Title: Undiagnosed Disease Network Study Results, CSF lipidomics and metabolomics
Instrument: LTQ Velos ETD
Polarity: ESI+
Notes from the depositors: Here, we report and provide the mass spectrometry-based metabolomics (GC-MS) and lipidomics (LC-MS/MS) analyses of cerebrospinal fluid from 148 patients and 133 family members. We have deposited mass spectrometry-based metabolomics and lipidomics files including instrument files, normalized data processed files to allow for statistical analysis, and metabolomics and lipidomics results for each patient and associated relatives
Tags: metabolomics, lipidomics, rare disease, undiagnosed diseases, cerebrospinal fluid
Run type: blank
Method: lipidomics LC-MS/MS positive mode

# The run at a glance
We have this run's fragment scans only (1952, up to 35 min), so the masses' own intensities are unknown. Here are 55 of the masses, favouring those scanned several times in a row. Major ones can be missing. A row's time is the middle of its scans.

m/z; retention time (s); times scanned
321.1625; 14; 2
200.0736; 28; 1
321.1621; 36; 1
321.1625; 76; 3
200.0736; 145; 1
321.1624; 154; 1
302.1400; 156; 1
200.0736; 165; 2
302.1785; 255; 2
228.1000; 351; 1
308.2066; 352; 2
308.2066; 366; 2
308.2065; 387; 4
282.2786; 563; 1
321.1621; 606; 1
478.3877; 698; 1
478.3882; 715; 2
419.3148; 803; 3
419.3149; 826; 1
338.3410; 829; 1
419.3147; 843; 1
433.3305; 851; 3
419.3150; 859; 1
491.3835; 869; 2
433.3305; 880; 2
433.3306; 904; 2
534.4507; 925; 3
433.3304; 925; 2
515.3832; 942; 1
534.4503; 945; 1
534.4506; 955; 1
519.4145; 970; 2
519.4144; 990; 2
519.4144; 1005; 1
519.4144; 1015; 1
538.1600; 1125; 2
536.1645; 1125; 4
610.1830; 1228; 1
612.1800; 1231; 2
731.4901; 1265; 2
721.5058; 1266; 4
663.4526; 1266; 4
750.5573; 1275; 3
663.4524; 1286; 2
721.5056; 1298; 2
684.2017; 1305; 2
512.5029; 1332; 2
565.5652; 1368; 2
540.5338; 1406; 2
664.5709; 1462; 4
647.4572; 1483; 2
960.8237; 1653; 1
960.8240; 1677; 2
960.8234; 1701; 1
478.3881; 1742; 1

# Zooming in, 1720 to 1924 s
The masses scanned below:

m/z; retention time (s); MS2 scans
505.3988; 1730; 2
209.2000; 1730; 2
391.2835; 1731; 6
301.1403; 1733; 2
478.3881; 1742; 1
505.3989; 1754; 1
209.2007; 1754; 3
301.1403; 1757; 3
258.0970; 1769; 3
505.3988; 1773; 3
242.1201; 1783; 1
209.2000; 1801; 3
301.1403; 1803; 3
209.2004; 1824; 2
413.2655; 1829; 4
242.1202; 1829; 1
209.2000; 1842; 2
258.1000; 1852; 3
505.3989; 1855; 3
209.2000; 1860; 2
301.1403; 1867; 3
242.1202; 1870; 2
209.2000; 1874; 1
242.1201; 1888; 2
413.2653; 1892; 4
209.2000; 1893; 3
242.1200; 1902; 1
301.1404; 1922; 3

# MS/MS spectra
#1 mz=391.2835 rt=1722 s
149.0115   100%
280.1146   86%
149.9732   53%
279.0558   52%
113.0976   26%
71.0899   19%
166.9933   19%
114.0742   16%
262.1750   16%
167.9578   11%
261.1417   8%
Tentative composition C24H39O4+. A better scan would help confirm this. Much of the strong signal is not assigned to this ion.

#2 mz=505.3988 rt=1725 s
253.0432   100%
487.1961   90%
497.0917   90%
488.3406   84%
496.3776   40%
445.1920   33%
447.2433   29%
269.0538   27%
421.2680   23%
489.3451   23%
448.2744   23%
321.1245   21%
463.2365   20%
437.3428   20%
Tentative composition C30H53N2O4+. A better scan would help confirm this.

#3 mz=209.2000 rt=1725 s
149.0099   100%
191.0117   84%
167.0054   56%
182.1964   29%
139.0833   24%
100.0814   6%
Ion formula C13H25N2+; adduct and structure open. A better scan would help confirm this. Much of the strong signal is not assigned to this ion.

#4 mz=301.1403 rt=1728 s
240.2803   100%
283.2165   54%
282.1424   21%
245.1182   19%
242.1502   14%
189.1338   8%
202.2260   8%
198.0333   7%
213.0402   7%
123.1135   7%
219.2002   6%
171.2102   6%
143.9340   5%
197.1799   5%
Tentative composition C16H22NaO4+. A better scan would help confirm this.

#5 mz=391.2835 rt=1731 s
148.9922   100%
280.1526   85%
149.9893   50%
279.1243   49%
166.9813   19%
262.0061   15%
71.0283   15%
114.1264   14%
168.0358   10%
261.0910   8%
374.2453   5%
Tentative composition C24H39O4+. A better scan would help confirm this. Much of the strong signal is not assigned to this ion.

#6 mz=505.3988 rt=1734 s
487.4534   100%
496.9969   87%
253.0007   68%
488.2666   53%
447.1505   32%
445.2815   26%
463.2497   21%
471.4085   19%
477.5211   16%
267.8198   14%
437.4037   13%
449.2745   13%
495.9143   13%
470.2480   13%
Tentative composition C30H53N2O4+. A better scan would help confirm this. Much of the strong signal is not assigned to this ion.

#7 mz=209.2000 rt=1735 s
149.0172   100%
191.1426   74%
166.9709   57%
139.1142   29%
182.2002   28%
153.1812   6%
Ion formula C13H25N2+; adduct and structure open. A better scan would help confirm this. Much of the strong signal is not assigned to this ion.

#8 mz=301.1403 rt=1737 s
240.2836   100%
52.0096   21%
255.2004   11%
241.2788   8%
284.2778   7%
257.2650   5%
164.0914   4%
Ion formula C16H22NaO4+; adduct and structure open. Another ion of the same compound would help confirm this.

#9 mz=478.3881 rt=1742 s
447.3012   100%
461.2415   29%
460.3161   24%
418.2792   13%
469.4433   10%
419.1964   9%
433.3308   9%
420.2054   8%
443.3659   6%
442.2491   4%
Tentative composition C29H52NO4+. A better scan would help confirm this. Much of the strong signal is not assigned to this ion.

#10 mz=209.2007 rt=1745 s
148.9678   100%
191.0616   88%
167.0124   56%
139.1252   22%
Ion formula C13H25N2+; adduct and structure open. A better scan would help confirm this. Much of the strong signal is not assigned to this ion.

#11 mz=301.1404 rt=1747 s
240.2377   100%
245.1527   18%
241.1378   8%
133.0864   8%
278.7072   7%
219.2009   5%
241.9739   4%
Ion formula C16H22NaO4+; adduct and structure open. Another ion of the same compound would help confirm this.

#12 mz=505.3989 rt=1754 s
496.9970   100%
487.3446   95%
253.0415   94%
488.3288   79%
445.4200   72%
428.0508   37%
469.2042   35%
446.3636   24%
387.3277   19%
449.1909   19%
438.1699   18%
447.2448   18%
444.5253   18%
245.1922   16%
Tentative composition C30H53N2O4+. A better scan would help confirm this.

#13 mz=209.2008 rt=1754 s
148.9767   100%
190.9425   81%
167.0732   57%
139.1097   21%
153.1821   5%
Ion formula C13H25N2+; adduct and structure open. A better scan would help confirm this. Much of the strong signal is not assigned to this ion.

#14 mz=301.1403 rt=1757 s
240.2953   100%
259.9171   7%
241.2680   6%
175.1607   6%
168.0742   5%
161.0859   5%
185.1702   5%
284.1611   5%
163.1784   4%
Ion formula C16H22NaO4+; adduct and structure open. Another ion of the same compound would help confirm this.

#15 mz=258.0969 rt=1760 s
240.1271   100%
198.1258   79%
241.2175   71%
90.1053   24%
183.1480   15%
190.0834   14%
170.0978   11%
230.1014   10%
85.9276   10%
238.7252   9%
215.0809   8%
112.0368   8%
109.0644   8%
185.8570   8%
Precursor loses CO to 230.1014. Formula: undetermined. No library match.

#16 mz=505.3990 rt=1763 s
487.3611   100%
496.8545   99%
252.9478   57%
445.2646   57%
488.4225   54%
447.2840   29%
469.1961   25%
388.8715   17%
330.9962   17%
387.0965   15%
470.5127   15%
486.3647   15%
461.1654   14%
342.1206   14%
Tentative composition C30H53N2O4+. A better scan would help confirm this.

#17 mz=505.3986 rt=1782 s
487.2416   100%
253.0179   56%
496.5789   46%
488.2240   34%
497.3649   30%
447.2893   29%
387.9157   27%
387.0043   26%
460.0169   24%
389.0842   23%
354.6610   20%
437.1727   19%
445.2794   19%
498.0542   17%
Tentative composition C30H53N2O4+. A better scan would help confirm this.

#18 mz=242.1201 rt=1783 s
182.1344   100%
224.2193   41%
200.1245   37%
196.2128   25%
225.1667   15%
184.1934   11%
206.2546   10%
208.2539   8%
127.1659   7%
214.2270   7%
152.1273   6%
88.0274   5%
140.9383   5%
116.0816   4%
Tentative composition C12H20NO2S+. A better scan would help confirm this. Much of the strong signal is not assigned to this ion.

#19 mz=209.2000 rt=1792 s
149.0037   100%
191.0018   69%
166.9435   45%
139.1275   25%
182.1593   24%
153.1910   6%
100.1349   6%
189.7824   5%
Tentative composition C13H25N2+. A better scan would help confirm this. Much of the strong signal is not assigned to this ion.

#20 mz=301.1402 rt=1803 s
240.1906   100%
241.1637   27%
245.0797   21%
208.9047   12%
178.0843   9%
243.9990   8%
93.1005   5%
Tentative composition C16H22NaO4+. Another ion of the same compound would help confirm this.

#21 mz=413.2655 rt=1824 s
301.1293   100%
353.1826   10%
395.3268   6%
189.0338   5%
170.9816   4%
Tentative composition C24H38NaO4+. Another ion of the same compound would help confirm this.

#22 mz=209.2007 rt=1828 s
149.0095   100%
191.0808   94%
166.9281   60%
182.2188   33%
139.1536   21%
Ion formula C13H25N2+; adduct and structure open. A better scan would help confirm this. Much of the strong signal is not assigned to this ion.

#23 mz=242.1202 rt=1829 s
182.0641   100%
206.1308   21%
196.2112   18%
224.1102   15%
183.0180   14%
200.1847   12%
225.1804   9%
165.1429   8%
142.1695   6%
Precursor loses H2O to 224.1102. Ranked ion formulas (unconfirmed): C12H20NO2S+, score 0.32. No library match.

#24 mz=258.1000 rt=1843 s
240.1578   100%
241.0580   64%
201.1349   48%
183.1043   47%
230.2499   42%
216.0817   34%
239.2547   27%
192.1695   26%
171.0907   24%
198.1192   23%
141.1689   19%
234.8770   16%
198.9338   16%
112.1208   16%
Formula: undetermined. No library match.

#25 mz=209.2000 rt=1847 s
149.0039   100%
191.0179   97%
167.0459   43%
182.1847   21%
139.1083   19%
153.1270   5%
Tentative composition C13H25N2+. A better scan would help confirm this. Much of the strong signal is not assigned to this ion.

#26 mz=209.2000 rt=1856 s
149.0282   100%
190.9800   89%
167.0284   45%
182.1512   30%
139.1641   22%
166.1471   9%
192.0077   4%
Ion formula C13H25N2+; adduct and structure open. A better scan would help confirm this. Much of the strong signal is not assigned to this ion.

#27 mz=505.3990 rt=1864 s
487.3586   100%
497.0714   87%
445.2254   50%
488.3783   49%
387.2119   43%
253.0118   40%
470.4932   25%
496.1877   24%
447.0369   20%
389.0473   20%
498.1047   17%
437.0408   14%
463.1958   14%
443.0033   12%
Tentative composition C30H53N2O4+. A better scan would help confirm this.

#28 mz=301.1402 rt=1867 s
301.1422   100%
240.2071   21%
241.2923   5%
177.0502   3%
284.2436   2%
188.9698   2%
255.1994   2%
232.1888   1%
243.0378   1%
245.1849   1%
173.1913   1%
Tentative composition C16H22NaO4+. A better scan would help confirm this.

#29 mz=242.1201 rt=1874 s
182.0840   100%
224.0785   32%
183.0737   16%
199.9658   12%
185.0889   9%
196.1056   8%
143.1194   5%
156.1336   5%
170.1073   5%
Tentative composition C12H20NO2S+. A better scan would help confirm this. Much of the strong signal is not assigned to this ion.

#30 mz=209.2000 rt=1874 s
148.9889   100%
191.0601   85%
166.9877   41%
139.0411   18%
Tentative composition C13H25N2+. A better scan would help confirm this. Much of the strong signal is not assigned to this ion.

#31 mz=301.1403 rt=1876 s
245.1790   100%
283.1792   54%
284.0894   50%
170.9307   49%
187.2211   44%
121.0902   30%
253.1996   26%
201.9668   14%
Tentative composition C16H22NaO4+. A better scan would help confirm this.

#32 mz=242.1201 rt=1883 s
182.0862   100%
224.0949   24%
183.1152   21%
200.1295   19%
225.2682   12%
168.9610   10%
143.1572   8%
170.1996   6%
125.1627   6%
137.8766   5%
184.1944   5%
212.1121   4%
Tentative composition C12H20NO2S+. A better scan would help confirm this. Much of the strong signal is not assigned to this ion.

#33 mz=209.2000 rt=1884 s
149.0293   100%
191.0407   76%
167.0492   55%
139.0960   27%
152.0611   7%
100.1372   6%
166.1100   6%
Tentative composition C13H25N2+. A better scan would help confirm this. Much of the strong signal is not assigned to this ion.

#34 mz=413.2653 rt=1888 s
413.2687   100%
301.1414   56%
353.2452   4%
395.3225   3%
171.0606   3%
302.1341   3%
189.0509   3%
Tentative composition C24H38NaO4+. (p = 0.71).
Peaks:
  413.2687 = C24H38NaO4+ precursor
  353.2452 = C22H34NaO2+ (C2H4O2 lost)
  301.1414 = C16H22NaO4+ (C8H16 lost)
  189.0509 = C9H10NaO3+

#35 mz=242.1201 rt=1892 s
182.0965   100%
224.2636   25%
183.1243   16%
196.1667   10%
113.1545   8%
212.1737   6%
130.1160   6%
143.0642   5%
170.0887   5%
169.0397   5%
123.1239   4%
Tentative composition C12H20NO2S+. A better scan would help confirm this. Much of the strong signal is not assigned to this ion.

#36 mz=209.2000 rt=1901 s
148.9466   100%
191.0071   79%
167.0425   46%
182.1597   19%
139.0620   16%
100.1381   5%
Tentative composition C13H25N2+. A better scan would help confirm this. Much of the strong signal is not assigned to this ion.

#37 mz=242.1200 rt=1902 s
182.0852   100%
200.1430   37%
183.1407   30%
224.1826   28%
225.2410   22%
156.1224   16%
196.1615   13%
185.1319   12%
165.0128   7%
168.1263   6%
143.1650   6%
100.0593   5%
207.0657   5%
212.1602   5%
Tentative composition C12H20NO2S+. A better scan would help confirm this. Much of the strong signal is not assigned to this ion.

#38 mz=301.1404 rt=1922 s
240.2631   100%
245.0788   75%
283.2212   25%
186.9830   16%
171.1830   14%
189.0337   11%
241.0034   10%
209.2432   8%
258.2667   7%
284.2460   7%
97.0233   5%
Ion formula C16H22NaO4+; adduct and structure open. A better scan would help confirm this.

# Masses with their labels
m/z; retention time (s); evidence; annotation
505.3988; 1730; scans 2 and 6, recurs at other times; tentatively C30H53N2O4+ (perhaps background, or a peak's tail)
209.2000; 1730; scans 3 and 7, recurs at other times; probably C13H25N2+ (the spectrum may be mixed) (perhaps background, or a peak's tail)
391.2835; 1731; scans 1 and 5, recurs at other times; tentatively C24H39O4+ (the spectrum may be mixed) (perhaps background, or a peak's tail)
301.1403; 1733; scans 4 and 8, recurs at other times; tentatively C16H22NaO4+ (perhaps background, or a peak's tail)
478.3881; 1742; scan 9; tentatively C29H52NO4+ (the spectrum may be mixed)
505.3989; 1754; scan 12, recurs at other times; tentatively C30H53N2O4+ (perhaps background, or a peak's tail)
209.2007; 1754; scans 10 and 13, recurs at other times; probably C13H25N2+ (the spectrum may be mixed) (perhaps background, or a peak's tail)
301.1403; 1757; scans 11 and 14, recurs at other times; probably C16H22NaO4+ (perhaps background, or a peak's tail)
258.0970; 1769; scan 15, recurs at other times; unlabelled (perhaps background, or a peak's tail)
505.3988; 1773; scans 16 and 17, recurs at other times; tentatively C30H53N2O4+ (perhaps background, or a peak's tail)
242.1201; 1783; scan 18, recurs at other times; tentatively C12H20NO2S+ (the spectrum may be mixed) (perhaps background, or a peak's tail)
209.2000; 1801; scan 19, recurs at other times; tentatively C13H25N2+ (the spectrum may be mixed) (perhaps background, or a peak's tail)
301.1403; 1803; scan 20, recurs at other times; tentatively C16H22NaO4+ (perhaps background, or a peak's tail)
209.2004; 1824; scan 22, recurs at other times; probably C13H25N2+ (the spectrum may be mixed) (perhaps background, or a peak's tail)
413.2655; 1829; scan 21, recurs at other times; tentatively C24H38NaO4+ (perhaps background, or a peak's tail)
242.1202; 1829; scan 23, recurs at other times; unlabelled (perhaps background, or a peak's tail)
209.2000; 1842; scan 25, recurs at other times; tentatively C13H25N2+ (the spectrum may be mixed) (perhaps background, or a peak's tail)
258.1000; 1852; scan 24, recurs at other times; unlabelled (perhaps background, or a peak's tail)
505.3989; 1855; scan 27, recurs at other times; tentatively C30H53N2O4+ (perhaps background, or a peak's tail)
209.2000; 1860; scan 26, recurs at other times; probably C13H25N2+ (the spectrum may be mixed) (perhaps background, or a peak's tail)
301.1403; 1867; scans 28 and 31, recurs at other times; tentatively C16H22NaO4+ (perhaps background, or a peak's tail)
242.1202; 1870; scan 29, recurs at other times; tentatively C12H20NO2S+ (the spectrum may be mixed) (perhaps background, or a peak's tail)
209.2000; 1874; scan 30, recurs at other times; tentatively C13H25N2+ (the spectrum may be mixed) (perhaps background, or a peak's tail)
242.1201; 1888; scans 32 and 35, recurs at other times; tentatively C12H20NO2S+ (the spectrum may be mixed) (perhaps background, or a peak's tail)
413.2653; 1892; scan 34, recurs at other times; tentatively C24H38NaO4+ (perhaps background, or a peak's tail)
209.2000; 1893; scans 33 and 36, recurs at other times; tentatively C13H25N2+ (the spectrum may be mixed) (perhaps background, or a peak's tail)
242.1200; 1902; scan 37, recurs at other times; tentatively C12H20NO2S+ (the spectrum may be mixed) (perhaps background, or a peak's tail)
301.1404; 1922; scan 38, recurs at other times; probably C16H22NaO4+ (perhaps background, or a peak's tail)